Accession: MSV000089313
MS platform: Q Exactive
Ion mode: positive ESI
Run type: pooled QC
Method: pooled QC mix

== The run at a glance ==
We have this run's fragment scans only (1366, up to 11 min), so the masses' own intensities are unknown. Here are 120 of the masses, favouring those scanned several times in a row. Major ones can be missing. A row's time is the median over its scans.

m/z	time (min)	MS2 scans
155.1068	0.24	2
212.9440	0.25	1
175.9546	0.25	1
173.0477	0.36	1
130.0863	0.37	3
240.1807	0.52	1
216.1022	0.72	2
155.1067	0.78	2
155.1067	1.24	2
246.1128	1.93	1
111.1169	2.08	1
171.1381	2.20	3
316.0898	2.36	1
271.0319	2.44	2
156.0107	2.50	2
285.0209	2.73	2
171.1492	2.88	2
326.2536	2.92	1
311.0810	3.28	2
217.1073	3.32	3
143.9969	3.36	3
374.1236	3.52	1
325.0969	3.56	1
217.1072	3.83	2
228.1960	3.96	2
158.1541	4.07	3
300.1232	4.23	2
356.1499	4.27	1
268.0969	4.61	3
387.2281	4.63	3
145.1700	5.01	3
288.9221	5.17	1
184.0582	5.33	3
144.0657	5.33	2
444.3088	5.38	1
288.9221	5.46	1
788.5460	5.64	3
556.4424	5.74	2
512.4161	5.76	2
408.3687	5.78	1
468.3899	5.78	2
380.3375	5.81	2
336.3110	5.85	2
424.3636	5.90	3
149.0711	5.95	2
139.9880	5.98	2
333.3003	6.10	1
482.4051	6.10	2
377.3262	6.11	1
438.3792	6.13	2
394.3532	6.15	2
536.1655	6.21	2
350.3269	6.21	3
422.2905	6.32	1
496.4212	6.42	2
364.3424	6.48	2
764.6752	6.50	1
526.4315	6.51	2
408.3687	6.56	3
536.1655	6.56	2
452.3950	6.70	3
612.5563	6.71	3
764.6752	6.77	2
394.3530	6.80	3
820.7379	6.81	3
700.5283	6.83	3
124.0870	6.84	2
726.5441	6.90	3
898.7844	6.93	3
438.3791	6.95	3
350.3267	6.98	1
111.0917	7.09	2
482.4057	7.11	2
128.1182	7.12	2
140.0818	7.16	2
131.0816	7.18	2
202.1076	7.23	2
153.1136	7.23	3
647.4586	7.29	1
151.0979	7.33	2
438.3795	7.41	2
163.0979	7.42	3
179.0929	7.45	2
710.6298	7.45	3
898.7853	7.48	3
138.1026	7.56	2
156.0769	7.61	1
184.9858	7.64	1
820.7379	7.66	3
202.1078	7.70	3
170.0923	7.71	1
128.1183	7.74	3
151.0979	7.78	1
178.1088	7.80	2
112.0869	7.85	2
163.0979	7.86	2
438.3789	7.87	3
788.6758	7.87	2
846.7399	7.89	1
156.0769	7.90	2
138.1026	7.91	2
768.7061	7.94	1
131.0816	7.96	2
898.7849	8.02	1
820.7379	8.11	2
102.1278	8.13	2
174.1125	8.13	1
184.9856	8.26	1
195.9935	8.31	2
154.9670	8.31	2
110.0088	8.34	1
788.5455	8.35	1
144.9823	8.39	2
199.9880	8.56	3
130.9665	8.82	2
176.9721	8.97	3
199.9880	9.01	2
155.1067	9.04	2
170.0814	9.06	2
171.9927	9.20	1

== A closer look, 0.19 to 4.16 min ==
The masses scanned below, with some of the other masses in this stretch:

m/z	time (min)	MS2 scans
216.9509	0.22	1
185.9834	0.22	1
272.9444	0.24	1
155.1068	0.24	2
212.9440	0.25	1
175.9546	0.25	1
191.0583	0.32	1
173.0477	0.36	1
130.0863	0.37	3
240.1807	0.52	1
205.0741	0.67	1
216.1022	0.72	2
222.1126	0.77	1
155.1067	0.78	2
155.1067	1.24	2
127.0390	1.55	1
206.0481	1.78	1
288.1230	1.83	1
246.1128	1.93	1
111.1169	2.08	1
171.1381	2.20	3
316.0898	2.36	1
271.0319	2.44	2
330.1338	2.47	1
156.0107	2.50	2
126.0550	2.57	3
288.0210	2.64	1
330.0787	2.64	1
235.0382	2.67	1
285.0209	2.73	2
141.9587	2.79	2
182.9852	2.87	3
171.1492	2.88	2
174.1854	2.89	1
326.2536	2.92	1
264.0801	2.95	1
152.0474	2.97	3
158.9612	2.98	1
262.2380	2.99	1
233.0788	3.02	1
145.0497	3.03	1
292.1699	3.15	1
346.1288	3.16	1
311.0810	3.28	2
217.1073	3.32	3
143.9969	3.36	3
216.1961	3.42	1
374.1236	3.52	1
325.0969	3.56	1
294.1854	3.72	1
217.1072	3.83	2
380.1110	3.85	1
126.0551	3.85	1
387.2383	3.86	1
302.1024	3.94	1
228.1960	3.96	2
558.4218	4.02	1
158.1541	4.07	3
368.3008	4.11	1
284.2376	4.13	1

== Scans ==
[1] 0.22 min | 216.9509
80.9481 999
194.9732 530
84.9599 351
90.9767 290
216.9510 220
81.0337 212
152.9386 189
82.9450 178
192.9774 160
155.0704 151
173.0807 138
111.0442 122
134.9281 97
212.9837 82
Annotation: Not annotated.

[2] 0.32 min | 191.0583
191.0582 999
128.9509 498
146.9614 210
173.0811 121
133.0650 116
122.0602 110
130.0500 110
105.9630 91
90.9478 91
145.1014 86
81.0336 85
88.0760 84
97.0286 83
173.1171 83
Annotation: Small ions: 122.0602 C7H8NO+, 97.0286 C5H5O2+, 88.0760 C4H10NO+, 81.0336 C5H5O+.

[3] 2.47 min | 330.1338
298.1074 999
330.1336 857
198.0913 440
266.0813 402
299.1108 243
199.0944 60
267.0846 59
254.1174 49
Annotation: Likely formula C18H19NO5 ([M+H]+, ion C18H20NO5+).
Assigned peaks: 198.0913 C13H12NO+; 254.1174 C16H16NO2+; 266.0813 C16H12NO3+; 298.1074 C17H16NO4+; 330.1336 C18H20NO5+ precursor

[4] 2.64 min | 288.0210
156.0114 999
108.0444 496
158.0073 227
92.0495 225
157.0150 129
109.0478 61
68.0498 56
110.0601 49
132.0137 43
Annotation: [M+H]+ of C10H10ClN3O3S; best candidate, uncertain: Cc1onc(NS(=O)(=O)c2ccc(N)cc2)c1Cl.
Assigned peaks: 68.0498 C4H6N+; 92.0495 C6H6N+; 108.0444 C6H6NO+; 110.0601 C6H8NO+; 156.0114 C6H6NO2S+
Chance of each structure for C10H10ClN3O3S [M+H]+: Cc1onc(NS(=O)(=O)c2ccc(N)cc2)c1Cl, p=0.67; not listed, p=0.33

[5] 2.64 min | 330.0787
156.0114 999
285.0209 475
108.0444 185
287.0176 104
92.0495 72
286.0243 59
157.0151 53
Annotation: Mass differences fit C2H7N to 285.0209. Small ions: 108.0444 C6H6NO+, 92.0495 C6H6N+.

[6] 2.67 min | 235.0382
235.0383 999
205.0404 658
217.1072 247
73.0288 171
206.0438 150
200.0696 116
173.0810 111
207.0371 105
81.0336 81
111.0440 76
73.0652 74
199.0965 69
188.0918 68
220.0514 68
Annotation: Best ion formula, uncertain: C10H8ClN4O+. The call may need more than this one scan.

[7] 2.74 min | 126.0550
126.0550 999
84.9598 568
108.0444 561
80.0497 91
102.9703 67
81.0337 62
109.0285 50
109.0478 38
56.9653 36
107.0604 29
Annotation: Likely formula C6H7NO2 ([M+H]+, ion C6H8NO2+).
Assigned peaks: 80.0497 C5H6N+; 81.0337 C5H5O+; 108.0444 C6H6NO+; 109.0285 C6H5O2+; 126.0550 C6H8NO2+ precursor
Chance of each structure for C6H7NO2 [M+H]+: 4-aminobenzene-1,3-diol, Nc1ccc(O)cc1O, p=0.11; 4-Aminocatechol, Nc1ccc(O)c(O)c1, p=0.11; 3-aminobenzene-1,2-diol, Nc1cccc(O)c1O, p=0.07; 2-aminobenzene-1,3-diol, Nc1c(O)cccc1O, p=0.05; aminohydroquinone, Nc1cc(O)ccc1O, p=0.04; not listed, p=0.62

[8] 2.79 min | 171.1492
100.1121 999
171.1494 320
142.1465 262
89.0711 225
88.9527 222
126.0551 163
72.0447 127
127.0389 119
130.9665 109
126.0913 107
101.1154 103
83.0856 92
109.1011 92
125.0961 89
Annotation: Likely formula C9H18N2O ([M+H]+, ion C9H19N2O+).
Assigned peaks: 72.0447 C3H6NO+; 83.0856 C6H11+; 89.0711 C3H9N2O+; 100.1121 C6H14N+; 109.1011 C8H13+; 125.0961 C8H13O+; 126.0913 C7H12NO+; 171.1494 C9H19N2O+ precursor

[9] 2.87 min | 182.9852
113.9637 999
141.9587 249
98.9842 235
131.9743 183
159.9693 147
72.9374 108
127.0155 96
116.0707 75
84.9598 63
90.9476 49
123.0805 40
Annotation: Reads as inorganic or metal-containing ion.

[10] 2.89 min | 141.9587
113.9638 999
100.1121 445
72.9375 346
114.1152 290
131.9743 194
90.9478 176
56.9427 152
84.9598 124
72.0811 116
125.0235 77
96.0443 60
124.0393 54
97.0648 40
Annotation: Reads as inorganic or metal-containing ion.

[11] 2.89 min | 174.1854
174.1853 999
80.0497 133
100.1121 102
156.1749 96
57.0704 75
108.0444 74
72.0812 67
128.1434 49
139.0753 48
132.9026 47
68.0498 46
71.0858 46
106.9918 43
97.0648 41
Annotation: Likely formula C10H23NO ([M+H]+, ion C10H24NO+).

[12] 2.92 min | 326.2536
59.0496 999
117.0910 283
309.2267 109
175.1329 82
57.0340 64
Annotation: [M+NH4]+ of C15H32O6; best candidate, uncertain: PPG (5), CC(O)COC(C)COC(C)COC(C)COC(C)CO. Likely class: Organooxygen compounds.
Assigned peaks: 57.0340 C3H5O+; 59.0496 C3H7O+; 117.0910 C6H13O2+; 175.1329 C9H19O3+; 309.2267 C15H33O6+
Chance of each structure for C15H32O6 [M+NH4]+: PPG (5), CC(O)COC(C)COC(C)COC(C)COC(C)CO, p=0.70; OCCCOCCCOCCCOCCCOCCCO, p=0.09; CC(O)COCC(C)OC(C)COCC(C)OC(C)CO, p=0.03; not listed, p=0.18

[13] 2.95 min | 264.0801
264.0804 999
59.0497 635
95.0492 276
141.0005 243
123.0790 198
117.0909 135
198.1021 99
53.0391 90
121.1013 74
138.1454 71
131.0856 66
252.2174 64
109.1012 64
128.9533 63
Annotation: [M+H]+ of C12H13N3O2S; best candidate, uncertain: N-(4,6-dimethylpyrimidin-2-yl)benzenesulfonamide, Cc1cc(C)nc(NS(=O)(=O)c2ccccc2)n1.
Assigned peaks: 53.0391 C4H5+; 59.0497 C3H7O+; 95.0492 C6H7O+; 121.1013 C9H13+; 123.0790 C6H9N3+•; 131.0856 C10H11+; 141.0005 C6H5O2S+; 198.1021 C12H12N3+; 264.0804 C12H14N3O2S+ precursor
Chance of each structure for C12H13N3O2S [M+H]+: N-(4,6-dimethylpyrimidin-2-yl)benzenesulfonamide, Cc1cc(C)nc(NS(=O)(=O)c2ccccc2)n1, p=0.66; not listed, p=0.34

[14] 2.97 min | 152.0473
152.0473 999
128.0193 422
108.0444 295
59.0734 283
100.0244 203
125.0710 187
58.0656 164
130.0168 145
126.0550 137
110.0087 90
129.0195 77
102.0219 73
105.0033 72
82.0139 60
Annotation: Best ion formula, uncertain: C6H11KNO+. Another ion of the same compound would help confirm this.

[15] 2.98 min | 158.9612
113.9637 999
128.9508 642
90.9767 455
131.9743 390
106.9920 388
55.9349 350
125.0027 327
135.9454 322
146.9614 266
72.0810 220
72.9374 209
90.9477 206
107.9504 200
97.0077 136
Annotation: Reads as inorganic or metal-containing ion.

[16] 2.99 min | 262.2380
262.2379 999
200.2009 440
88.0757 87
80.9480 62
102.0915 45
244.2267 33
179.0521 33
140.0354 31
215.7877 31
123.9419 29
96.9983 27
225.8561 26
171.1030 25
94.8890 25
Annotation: [M+H]+ of C14H31NO3, probably 2-[2-(2-hydroxyethoxy)ethyl-octylamino]ethanol, CCCCCCCCN(CCO)CCOCCO. A better scan would help confirm this.
Assigned peaks: 88.0757 C4H10NO+; 102.0915 C5H12NO+; 200.2009 C12H26NO+ (piece *CCN(CCO)CCCCCCCC); 244.2267 C14H30NO2+; 262.2379 C14H32NO3+ precursor
Chance of each structure for C14H31NO3 [M+H]+: 2-[2-(2-hydroxyethoxy)ethyl-octylamino]ethanol, CCCCCCCCN(CCO)CCOCCO, p=0.70; not listed, p=0.30

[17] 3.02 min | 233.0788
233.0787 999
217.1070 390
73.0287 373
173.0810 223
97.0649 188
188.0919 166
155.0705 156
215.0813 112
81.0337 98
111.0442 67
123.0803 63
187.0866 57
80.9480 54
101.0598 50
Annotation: Likely formula C11H14O4 ([M+Na]+, ion C11H14NaO4+). Another ion of the same compound would help confirm this.
Assigned peaks: 73.0287 C3H5O2+; 81.0337 C5H5O+; 97.0649 C6H9O+; 101.0598 C5H9O2+; 111.0442 C6H7O2+; 123.0803 C8H11O+; 155.0705 C8H11O3+; 173.0810 C8H13O4+; 233.0787 C11H14NaO4+ precursor

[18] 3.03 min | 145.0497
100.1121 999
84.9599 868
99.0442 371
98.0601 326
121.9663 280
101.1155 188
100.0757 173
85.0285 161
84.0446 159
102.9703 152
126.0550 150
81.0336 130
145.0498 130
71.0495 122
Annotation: The ion is C6H9O4+. Much of the strong signal is not assigned to this ion.

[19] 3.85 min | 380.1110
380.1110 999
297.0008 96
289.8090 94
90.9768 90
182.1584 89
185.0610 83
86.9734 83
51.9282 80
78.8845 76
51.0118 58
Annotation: The ion is C19H19NNaO6+. Another ion of the same compound would help confirm this.

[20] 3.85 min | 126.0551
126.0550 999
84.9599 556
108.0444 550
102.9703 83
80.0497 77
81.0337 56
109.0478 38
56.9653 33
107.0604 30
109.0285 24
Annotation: Likely formula C6H7NO2 ([M+H]+, ion C6H8NO2+).
Assigned peaks: 80.0497 C5H6N+; 81.0337 C5H5O+; 108.0444 C6H6NO+; 109.0285 C6H5O2+; 126.0550 C6H8NO2+ precursor
Chance of each structure for C6H7NO2 [M+H]+: 4-aminobenzene-1,3-diol, Nc1ccc(O)cc1O, p=0.11; 4-Aminocatechol, Nc1ccc(O)c(O)c1, p=0.11; 3-aminobenzene-1,2-diol, Nc1cccc(O)c1O, p=0.07; 2-aminobenzene-1,3-diol, Nc1c(O)cccc1O, p=0.05; aminohydroquinone, Nc1cc(O)ccc1O, p=0.04; not listed, p=0.62

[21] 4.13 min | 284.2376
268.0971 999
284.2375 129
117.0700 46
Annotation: Best ion formula, uncertain: C20H30N+. Much of the strong signal is not assigned to this ion.

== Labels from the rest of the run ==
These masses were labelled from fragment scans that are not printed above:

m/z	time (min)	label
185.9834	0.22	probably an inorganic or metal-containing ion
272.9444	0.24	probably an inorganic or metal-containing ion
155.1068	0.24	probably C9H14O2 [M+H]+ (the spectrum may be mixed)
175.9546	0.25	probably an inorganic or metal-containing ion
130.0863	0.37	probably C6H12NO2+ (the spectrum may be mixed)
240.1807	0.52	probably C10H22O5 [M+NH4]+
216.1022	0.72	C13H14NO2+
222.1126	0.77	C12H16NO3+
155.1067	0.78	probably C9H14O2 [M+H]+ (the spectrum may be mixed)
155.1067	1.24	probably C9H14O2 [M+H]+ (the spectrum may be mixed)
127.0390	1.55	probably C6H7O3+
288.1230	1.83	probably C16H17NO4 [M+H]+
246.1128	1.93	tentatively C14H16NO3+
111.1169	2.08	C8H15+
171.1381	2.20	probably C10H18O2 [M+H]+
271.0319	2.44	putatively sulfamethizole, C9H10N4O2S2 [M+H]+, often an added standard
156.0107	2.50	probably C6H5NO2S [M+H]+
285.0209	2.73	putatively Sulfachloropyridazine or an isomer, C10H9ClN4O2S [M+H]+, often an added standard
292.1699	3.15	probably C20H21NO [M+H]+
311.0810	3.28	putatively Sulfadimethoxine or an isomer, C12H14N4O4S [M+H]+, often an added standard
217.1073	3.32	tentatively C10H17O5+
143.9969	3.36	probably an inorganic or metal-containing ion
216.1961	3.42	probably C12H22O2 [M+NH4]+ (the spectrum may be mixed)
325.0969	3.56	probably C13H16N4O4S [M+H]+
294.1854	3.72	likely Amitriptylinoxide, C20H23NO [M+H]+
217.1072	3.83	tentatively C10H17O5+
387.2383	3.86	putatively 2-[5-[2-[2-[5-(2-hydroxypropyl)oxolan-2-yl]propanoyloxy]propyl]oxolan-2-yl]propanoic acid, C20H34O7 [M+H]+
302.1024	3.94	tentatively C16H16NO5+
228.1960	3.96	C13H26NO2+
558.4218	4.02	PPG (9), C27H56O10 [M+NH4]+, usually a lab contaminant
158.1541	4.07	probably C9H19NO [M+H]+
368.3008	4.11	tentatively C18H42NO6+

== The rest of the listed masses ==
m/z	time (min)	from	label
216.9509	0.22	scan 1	no label
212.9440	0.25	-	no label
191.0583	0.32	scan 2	no label
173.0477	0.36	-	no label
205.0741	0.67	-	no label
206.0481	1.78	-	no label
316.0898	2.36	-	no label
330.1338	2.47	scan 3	probably C18H19NO5 [M+H]+
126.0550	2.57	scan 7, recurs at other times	probably C6H7NO2 [M+H]+ (perhaps background, or a peak's tail)
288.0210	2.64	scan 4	tentatively Cc1onc(NS(=O)(=O)c2ccc(N)cc2)c1Cl, C10H10ClN3O3S [M+H]+, often an added standard
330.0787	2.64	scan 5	no label
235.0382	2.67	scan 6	tentatively C10H8ClN4O+
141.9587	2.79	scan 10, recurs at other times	probably an inorganic or metal-containing ion (perhaps background, or a peak's tail)
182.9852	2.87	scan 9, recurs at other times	probably an inorganic or metal-containing ion (perhaps background, or a peak's tail)
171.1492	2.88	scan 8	probably C9H18N2O [M+H]+
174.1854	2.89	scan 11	probably C10H23NO [M+H]+
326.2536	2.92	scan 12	tentatively PPG (5), C15H32O6 [M+NH4]+, usually a lab contaminant
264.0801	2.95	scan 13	tentatively N-(4,6-dimethylpyrimidin-2-yl)benzenesulfonamide, C12H13N3O2S [M+H]+, often an added standard
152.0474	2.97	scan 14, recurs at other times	tentatively C6H11KNO+ (perhaps background, or a peak's tail)
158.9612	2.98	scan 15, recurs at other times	probably an inorganic or metal-containing ion (perhaps background, or a peak's tail)
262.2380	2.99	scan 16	likely 2-[2-(2-hydroxyethoxy)ethyl-octylamino]ethanol, C14H31NO3 [M+H]+, usually a lab contaminant
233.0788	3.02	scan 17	probably C11H14O4 [M+Na]+
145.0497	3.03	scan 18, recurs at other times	probably C6H9O4+ (the spectrum may be mixed) (perhaps background, or a peak's tail)
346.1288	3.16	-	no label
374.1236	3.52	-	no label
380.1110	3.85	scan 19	probably C19H19NNaO6+
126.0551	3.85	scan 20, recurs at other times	probably C6H7NO2 [M+H]+ (perhaps background, or a peak's tail)
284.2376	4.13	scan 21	tentatively C20H30N+ (the spectrum may be mixed)